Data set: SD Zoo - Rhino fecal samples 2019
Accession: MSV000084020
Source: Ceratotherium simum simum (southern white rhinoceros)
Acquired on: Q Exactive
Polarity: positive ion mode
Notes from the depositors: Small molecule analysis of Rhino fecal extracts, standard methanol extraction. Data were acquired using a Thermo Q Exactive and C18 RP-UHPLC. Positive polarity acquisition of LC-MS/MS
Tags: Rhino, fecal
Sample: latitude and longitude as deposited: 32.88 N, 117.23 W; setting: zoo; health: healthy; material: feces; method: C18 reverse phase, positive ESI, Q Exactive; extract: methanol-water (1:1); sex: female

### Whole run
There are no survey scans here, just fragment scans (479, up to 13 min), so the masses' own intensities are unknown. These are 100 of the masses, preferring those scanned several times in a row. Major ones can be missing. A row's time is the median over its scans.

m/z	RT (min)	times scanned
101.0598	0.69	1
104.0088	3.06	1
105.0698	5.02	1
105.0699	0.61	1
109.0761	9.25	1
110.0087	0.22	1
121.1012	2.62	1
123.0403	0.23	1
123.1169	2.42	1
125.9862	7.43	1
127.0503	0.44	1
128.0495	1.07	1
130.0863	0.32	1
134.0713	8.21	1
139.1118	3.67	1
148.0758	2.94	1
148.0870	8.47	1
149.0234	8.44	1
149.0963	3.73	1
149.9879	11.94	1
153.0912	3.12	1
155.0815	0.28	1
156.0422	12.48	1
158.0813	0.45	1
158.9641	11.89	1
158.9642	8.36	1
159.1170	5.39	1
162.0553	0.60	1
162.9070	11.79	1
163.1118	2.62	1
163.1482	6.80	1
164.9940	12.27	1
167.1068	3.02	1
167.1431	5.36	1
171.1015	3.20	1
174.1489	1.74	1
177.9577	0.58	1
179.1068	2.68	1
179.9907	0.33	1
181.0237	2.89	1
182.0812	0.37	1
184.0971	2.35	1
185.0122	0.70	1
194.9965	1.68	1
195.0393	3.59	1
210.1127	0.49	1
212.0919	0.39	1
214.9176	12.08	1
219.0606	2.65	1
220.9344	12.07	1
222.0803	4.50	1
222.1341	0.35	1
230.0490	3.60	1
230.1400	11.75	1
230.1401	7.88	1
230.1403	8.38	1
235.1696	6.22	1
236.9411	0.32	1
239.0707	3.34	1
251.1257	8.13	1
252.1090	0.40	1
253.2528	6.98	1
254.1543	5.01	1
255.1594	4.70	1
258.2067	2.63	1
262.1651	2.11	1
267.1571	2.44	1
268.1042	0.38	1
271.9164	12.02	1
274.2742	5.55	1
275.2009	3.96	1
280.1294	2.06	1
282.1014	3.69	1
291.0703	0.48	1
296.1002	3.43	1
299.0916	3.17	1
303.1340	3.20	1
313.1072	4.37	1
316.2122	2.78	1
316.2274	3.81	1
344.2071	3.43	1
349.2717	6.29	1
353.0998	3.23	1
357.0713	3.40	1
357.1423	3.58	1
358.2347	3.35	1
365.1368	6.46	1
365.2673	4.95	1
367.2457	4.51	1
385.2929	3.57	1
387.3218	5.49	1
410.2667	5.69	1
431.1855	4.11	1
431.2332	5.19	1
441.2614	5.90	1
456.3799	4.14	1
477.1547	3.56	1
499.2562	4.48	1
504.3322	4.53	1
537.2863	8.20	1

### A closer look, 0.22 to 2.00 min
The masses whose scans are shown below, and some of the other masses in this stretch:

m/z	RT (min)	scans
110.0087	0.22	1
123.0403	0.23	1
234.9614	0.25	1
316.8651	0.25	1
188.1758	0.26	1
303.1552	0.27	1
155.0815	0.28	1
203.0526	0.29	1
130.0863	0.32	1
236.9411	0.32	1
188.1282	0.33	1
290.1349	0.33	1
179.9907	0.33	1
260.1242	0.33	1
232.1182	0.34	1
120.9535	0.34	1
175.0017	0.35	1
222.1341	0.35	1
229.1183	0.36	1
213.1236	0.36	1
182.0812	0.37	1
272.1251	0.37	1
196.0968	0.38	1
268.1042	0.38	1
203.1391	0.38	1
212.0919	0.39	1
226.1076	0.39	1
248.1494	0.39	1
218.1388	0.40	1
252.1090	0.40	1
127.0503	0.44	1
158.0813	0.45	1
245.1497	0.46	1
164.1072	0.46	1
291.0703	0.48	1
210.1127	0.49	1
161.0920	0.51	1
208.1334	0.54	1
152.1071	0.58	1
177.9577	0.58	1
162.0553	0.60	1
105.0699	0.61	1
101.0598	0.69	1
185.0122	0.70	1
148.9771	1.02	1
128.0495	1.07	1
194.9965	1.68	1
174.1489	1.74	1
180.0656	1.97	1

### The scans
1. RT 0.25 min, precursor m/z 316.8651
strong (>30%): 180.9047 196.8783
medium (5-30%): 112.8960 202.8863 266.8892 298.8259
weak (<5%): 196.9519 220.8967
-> Likely inorganic or metal-containing ion.

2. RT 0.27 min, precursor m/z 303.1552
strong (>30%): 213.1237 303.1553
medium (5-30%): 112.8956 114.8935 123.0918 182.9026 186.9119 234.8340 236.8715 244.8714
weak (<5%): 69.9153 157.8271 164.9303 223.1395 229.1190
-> Tentative composition C13H23N2O6+. A better scan would help confirm this.

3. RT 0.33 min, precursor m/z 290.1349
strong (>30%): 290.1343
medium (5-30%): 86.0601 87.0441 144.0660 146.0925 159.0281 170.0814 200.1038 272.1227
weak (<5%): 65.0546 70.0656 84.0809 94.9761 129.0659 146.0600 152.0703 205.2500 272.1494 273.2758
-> Tentative composition C11H20N3O6+. This spectrum alone may not be enough to confirm it.
Peaks: 290.1343 precursor; 200.1038 C8H14N3O3+ (C3H6O3 lost); 170.0814 C8H12NO3+; 152.0703 C8H10NO2+; 146.0925 C5H12N3O2+; 146.0600 C9H8NO+; 144.0660 C6H10NO3+; 129.0659 C5H9N2O2+; 87.0441 C4H7O2+; 86.0601 C4H8NO+; 84.0809 C5H10N+; 70.0656 C4H8N+
Candidates for C11H19N3O6 [M+H]+, with the chance of each: Gly-Asp-Val, CC(C)C(NC(=O)C(CC(=O)O)NC(=O)CN)C(=O)O (30%); none of these (70%)

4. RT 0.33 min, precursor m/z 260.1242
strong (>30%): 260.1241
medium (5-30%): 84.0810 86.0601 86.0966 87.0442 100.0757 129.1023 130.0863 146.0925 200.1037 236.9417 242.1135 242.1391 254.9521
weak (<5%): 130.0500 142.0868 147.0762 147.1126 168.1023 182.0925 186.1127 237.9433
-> Likely formula C10H17N3O5 ([M+H]+, ion C10H18N3O5+). A better scan would help confirm this.
Peaks: 260.1241 precursor; 242.1135 C10H16N3O4+ (H2O lost); 200.1037 C8H14N3O3+ (C2H4O2 lost); 186.1127 C9H16NO3+ (CH2N2O2 lost); 182.0925 C8H12N3O2+ (C2H6O3 lost); 168.1023 C9H14NO2+ (CH4N2O3 lost); 147.1126 C6H15N2O2+; 147.0762 C5H11N2O3+; 146.0925 C5H12N3O2+; 142.0868 C7H12NO2+; 130.0863 C6H12NO2+; 130.0500 C5H8NO3+; 129.1023 C6H13N2O+; 100.0757 C5H10NO+; 87.0442 C4H7O2+; 86.0966 C5H12N+; 86.0601 C4H8NO+; 84.0810 C5H10N+

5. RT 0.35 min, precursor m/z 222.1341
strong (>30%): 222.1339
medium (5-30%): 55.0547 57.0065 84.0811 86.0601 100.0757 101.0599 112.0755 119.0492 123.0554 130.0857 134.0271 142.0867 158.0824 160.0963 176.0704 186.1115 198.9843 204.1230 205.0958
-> Tentative composition C9H20NO5+.
Peaks: 222.1339 precursor; 204.1230 C9H18NO4+ (H2O lost); 160.0963 C7H14NO3+ (C2H6O2 lost); 142.0867 C7H12NO2+; 130.0857 C6H12NO2+ (C3H8O3 lost); 119.0492 C8H7O+; 112.0755 C6H10NO+; 101.0599 C5H9O2+; 100.0757 C5H10NO+; 86.0601 C4H8NO+; 84.0811 C5H10N+; 55.0547 C4H7+

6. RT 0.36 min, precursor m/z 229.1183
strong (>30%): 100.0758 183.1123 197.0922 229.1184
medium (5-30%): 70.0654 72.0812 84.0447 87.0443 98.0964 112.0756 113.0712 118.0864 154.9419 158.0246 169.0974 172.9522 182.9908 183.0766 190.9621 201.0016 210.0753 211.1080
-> The ion is C10H17N2O4+. Class: Carboxylic acids and derivatives.
Peaks: 229.1184 precursor; 211.1080 C10H15N2O3+ (H2O lost); 197.0922 C9H13N2O3+ (CH4O lost); 183.1123 C9H15N2O2+ (CH2O2 lost); 183.0766 C8H11N2O3+ (C2H6O lost); 169.0974 C8H13N2O2+ (C2H4O2 lost); 118.0864 C5H12NO2+; 113.0712 C5H9N2O+; 112.0756 C6H10NO+; 100.0758 C5H10NO+; 98.0964 C6H12N+; 87.0443 C4H7O2+; 84.0447 C4H6NO+; 72.0812 C4H10N+; 70.0654 C4H8N+

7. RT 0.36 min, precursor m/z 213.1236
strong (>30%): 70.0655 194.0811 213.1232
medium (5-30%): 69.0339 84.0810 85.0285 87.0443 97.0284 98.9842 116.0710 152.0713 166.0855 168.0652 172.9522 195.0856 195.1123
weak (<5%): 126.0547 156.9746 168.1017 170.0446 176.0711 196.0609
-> The ion is C10H17N2O3+.

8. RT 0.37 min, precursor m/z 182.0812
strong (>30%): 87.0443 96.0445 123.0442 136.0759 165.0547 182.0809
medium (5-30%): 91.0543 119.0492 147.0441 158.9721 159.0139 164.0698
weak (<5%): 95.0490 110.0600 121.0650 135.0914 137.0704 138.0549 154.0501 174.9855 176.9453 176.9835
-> Formula C9H11NO3, ion [M+H]+. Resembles Tyrosine (NC(Cc1ccc(O)cc1)C(=O)O) but not peak for peak; possibly an isomer.
Peaks: 182.0809 precursor; 165.0547 C9H9O3+ (NH3 lost); 147.0441 C9H7O2+ (H2O + NH3 lost); 136.0759 C8H10NO+ (CH2O2 lost); 123.0442 C7H7O2+ (C2H5NO lost); 121.0650 C8H9O+ (CH3NO2 lost); 119.0492 C8H7O+ (CH5NO2 lost); 95.0490 C6H7O+ (C3H5NO2 lost); 91.0543 C7H7+ (C2H5NO3 lost)

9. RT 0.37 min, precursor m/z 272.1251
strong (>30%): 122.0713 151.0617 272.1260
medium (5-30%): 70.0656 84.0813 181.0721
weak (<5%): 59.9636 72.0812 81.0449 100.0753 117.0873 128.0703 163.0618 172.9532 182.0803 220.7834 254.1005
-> Small ions: 151.0617 C6H7N4O+, 122.0713 C6H8N3+, 84.0813 C5H10N+, 81.0449 C4H5N2+, 70.0656 C4H8N+. No confident formula. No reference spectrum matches.

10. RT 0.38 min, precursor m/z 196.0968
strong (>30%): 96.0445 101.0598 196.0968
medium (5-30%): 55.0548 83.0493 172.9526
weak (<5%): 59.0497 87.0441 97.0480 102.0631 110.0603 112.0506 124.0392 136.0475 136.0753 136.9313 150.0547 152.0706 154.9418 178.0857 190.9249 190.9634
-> The ion is C10H14NO3+.
Peaks: 196.0968 precursor; 101.0598 C5H9O2+ (C5H5NO lost); 96.0445 C5H6NO+; 83.0493 C5H7O+; 59.0497 C3H7O+; 55.0548 C4H7+
Candidates for C10H13NO3 [M+H]+, with the chance of each: 5-(4-oxo-1-pyridinyl)pentanoic acid, O=C(O)CCCCn1ccc(=O)cc1 (7%); O=C([O-])CCCC[n+]1cccc(O)c1 (in silico) (3%); none of these (90%)

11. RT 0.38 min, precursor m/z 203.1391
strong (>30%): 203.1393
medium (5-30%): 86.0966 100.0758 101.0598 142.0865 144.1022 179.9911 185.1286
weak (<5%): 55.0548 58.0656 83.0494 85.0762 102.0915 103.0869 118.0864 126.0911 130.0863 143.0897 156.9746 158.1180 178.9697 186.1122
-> The ion is C9H19N2O3+.
Peaks: 203.1393 precursor; 186.1122 C9H16NO3+ (NH3 lost); 185.1286 C9H17N2O2+ (H2O lost); 158.1180 C8H16NO2+ (CH3NO lost); 144.1022 C7H14NO2+ (C2H5NO lost); 142.0865 C7H12NO2+ (C2H7NO lost); 130.0863 C6H12NO2+ (C3H7NO lost); 126.0911 C7H12NO+ (C2H7NO2 lost); 118.0864 C5H12NO2+ (C4H7NO lost); 103.0869 C4H11N2O+; 102.0915 C5H12NO+; 101.0598 C5H9O2+; 100.0758 C5H10NO+; 86.0966 C5H12N+; 85.0762 C4H9N2+; 83.0494 C5H7O+; 58.0656 C3H8N+; 55.0548 C4H7+

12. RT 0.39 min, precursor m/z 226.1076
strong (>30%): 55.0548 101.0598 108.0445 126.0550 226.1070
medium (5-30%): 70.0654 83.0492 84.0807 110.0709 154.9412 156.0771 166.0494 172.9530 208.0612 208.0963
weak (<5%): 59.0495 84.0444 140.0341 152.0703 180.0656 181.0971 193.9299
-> Likely formula C11H15NO4 ([M+H]+, ion C11H16NO4+).
Peaks: 226.1070 precursor; 208.0963 C11H14NO3+ (H2O lost); 180.0656 C9H10NO3+ (C2H6O lost); 166.0494 C8H8NO3+ (C3H8O lost); 152.0703 C8H10NO2+ (C3H6O2 lost); 140.0341 C6H6NO3+ (C5H10O lost); 126.0550 C6H8NO2+; 108.0445 C6H6NO+; 101.0598 C5H9O2+; 84.0807 C5H10N+; 84.0444 C4H6NO+; 83.0492 C5H7O+; 70.0654 C4H8N+; 59.0495 C3H7O+; 55.0548 C4H7+

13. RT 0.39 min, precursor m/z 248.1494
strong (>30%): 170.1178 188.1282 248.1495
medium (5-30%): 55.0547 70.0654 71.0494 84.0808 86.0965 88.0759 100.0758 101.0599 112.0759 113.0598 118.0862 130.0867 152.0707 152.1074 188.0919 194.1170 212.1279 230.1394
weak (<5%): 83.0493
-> Likely formula C11H21NO5 ([M+H]+, ion C11H22NO5+).
Peaks: 248.1495 precursor; 230.1394 C11H20NO4+ (H2O lost); 212.1279 C11H18NO3+ (2 H2O lost); 194.1170 C11H16NO2+ (3 H2O lost); 188.1282 C9H18NO3+ (C2H4O2 lost); 188.0919 C8H14NO4+ (C3H8O lost); 170.1178 C9H16NO2+ (C2H6O3 lost); 152.1074 C9H14NO+; 152.0707 C8H10NO2+; 130.0867 C6H12NO2+; 118.0862 C5H12NO2+; 113.0598 C6H9O2+; 112.0759 C6H10NO+; 101.0599 C5H9O2+; 100.0758 C5H10NO+; 88.0759 C4H10NO+; 86.0965 C5H12N+; 84.0808 C5H10N+; 83.0493 C5H7O+; 71.0494 C4H7O+; 70.0654 C4H8N+; 55.0547 C4H7+

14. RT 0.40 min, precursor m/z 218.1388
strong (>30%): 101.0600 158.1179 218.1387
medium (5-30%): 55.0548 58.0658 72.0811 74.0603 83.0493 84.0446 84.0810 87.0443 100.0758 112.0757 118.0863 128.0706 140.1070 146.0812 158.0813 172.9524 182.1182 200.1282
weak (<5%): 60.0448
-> The ion is C10H20NO4+.
Peaks: 218.1387 precursor; 200.1282 C10H18NO3+ (H2O lost); 182.1182 C10H16NO2+ (2 H2O lost); 158.1179 C8H16NO2+ (C2H4O2 lost); 158.0813 C7H12NO3+ (C3H8O lost); 146.0812 C6H12NO3+ (C4H8O lost); 140.1070 C8H14NO+ (C2H6O3 lost); 128.0706 C6H10NO2+ (C4H10O2 lost); 118.0863 C5H12NO2+; 112.0757 C6H10NO+; 101.0600 C5H9O2+; 100.0758 C5H10NO+; 87.0443 C4H7O2+; 84.0810 C5H10N+; 84.0446 C4H6NO+; 83.0493 C5H7O+; 74.0603 C3H8NO+; 72.0811 C4H10N+; 60.0448 C2H6NO+; 58.0658 C3H8N+; 55.0548 C4H7+

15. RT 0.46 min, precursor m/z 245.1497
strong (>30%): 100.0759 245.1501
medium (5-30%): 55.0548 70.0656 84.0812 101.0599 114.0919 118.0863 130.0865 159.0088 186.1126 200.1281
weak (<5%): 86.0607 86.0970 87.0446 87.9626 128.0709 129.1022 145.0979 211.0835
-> The ion is C11H21N2O4+.
Peaks: 245.1501 precursor; 200.1281 C10H18NO3+ (CH3NO lost); 186.1126 C9H16NO3+ (C2H5NO lost); 145.0979 C6H13N2O2+; 130.0865 C6H12NO2+; 129.1022 C6H13N2O+; 128.0709 C6H10NO2+; 118.0863 C5H12NO2+; 114.0919 C6H12NO+; 101.0599 C5H9O2+; 100.0759 C5H10NO+; 87.0446 C4H7O2+; 86.0970 C5H12N+; 86.0607 C4H8NO+; 84.0812 C5H10N+; 70.0656 C4H8N+; 55.0548 C4H7+

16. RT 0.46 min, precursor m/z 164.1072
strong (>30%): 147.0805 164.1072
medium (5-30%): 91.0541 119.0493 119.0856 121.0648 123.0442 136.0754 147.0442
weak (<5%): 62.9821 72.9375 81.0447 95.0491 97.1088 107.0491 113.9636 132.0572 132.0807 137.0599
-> The ion is C10H14NO+.
Peaks: 164.1072 precursor; 147.0805 C10H11O+ (NH3 lost); 136.0754 C8H10NO+ (C2H4 lost); 132.0807 C9H10N+ (CH4O lost); 121.0648 C8H9O+ (C2H5N lost); 119.0856 C9H11+ (CH3NO lost); 119.0493 C8H7O+ (C2H7N lost); 91.0541 C7H7+ (C3H7NO lost)

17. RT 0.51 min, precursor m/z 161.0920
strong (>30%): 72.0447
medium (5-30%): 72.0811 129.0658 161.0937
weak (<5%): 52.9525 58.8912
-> Likely formula C6H12N2O3 ([M+H]+, ion C6H13N2O3+).
Peaks: 161.0937 precursor; 129.0658 C5H9N2O2+ (CH4O lost); 72.0811 C4H10N+ (C2H3NO3 lost); 72.0447 C3H6NO+ (C3H7NO2 lost)
Candidates for C6H12N2O3 [M+H]+, with the chance of each: Aviglycine, NCCOC=CC(N)C(=O)O (37%); none of these (63%)

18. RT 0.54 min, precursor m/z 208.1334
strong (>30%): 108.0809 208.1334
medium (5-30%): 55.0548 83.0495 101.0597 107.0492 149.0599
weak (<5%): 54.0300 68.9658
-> The ion is C12H18NO2+.
Peaks: 208.1334 precursor; 149.0599 C9H9O2+ (C3H9N lost); 108.0809 C7H10N+; 107.0492 C7H7O+; 101.0597 C5H9O2+; 83.0495 C5H7O+; 55.0548 C4H7+

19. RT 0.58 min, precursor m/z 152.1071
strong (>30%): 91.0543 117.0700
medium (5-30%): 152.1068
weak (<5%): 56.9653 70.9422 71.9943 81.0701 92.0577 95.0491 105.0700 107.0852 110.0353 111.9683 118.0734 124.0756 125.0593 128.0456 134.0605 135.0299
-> The ion is C9H14NO+. Class: Benzene and substituted derivatives.
Peaks: 152.1068 precursor; 124.0756 C7H10NO+ (C2H4 lost); 117.0700 C9H9+ (H2O + NH3 lost); 105.0700 C8H9+ (CH5NO lost); 91.0543 C7H7+ (C2H7NO lost); 81.0701 C6H9+ (C3H5NO lost)

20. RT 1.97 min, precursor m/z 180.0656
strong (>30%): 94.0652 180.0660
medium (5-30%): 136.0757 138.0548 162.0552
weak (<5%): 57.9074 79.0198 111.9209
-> Best structure, with high confidence: 4-Acetamidobenzoic acid, CC(=O)Nc1ccc(C(=O)O)cc1 (C9H9NO3, [M+H]+).
Peaks: 180.0660 precursor; 162.0552 C9H8NO2+ (H2O lost); 138.0548 C7H8NO2+ (C2H2O lost); 136.0757 C8H10NO+ (CO2 lost); 94.0652 C6H8N+ (C3H2O3 lost)
Candidates for C9H9NO3 [M+H]+, with the chance of each: 4-Acetamidobenzoic acid, CC(=O)Nc1ccc(C(=O)O)cc1 (91%); none of these (9%)

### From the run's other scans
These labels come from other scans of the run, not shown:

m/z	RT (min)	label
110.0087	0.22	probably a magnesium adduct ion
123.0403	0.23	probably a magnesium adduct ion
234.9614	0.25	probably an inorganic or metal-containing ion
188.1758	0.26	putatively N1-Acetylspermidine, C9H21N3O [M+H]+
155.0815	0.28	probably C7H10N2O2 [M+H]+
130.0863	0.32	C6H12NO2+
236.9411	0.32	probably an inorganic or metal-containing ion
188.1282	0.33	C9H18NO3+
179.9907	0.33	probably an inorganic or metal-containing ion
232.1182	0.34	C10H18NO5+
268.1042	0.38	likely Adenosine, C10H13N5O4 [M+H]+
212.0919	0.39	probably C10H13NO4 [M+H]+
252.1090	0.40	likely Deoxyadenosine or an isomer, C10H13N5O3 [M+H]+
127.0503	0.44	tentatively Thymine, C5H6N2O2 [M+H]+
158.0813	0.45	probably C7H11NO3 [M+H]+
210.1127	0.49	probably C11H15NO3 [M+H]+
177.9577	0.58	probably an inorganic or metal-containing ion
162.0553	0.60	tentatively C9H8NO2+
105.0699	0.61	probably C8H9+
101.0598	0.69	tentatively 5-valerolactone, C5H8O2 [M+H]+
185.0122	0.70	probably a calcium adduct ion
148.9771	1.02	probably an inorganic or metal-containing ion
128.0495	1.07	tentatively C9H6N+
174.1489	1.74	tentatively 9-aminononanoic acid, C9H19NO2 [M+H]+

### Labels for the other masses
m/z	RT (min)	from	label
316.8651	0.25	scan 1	probably an inorganic or metal-containing ion
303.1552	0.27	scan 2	tentatively C13H23N2O6+
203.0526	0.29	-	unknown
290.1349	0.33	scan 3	tentatively C11H20N3O6+
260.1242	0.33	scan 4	probably C10H17N3O5 [M+H]+
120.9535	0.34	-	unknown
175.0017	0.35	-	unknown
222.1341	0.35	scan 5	tentatively C9H20NO5+
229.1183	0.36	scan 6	C10H17N2O4+
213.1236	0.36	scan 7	probably C10H17N2O3+
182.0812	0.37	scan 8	tentatively Tyrosine or an isomer, C9H11NO3 [M+H]+
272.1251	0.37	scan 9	unknown
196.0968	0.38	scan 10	C10H14NO3+
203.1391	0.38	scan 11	C9H19N2O3+
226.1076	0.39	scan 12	probably C11H15NO4 [M+H]+
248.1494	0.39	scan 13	probably C11H21NO5 [M+H]+
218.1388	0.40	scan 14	C10H20NO4+
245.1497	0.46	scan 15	C11H21N2O4+
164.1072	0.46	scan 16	C10H14NO+
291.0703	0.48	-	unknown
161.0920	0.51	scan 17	probably C6H12N2O3 [M+H]+
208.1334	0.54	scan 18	C12H18NO2+
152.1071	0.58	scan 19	C9H14NO+
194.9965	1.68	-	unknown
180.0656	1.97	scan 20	4-Acetamidobenzoic acid, C9H9NO3 [M+H]+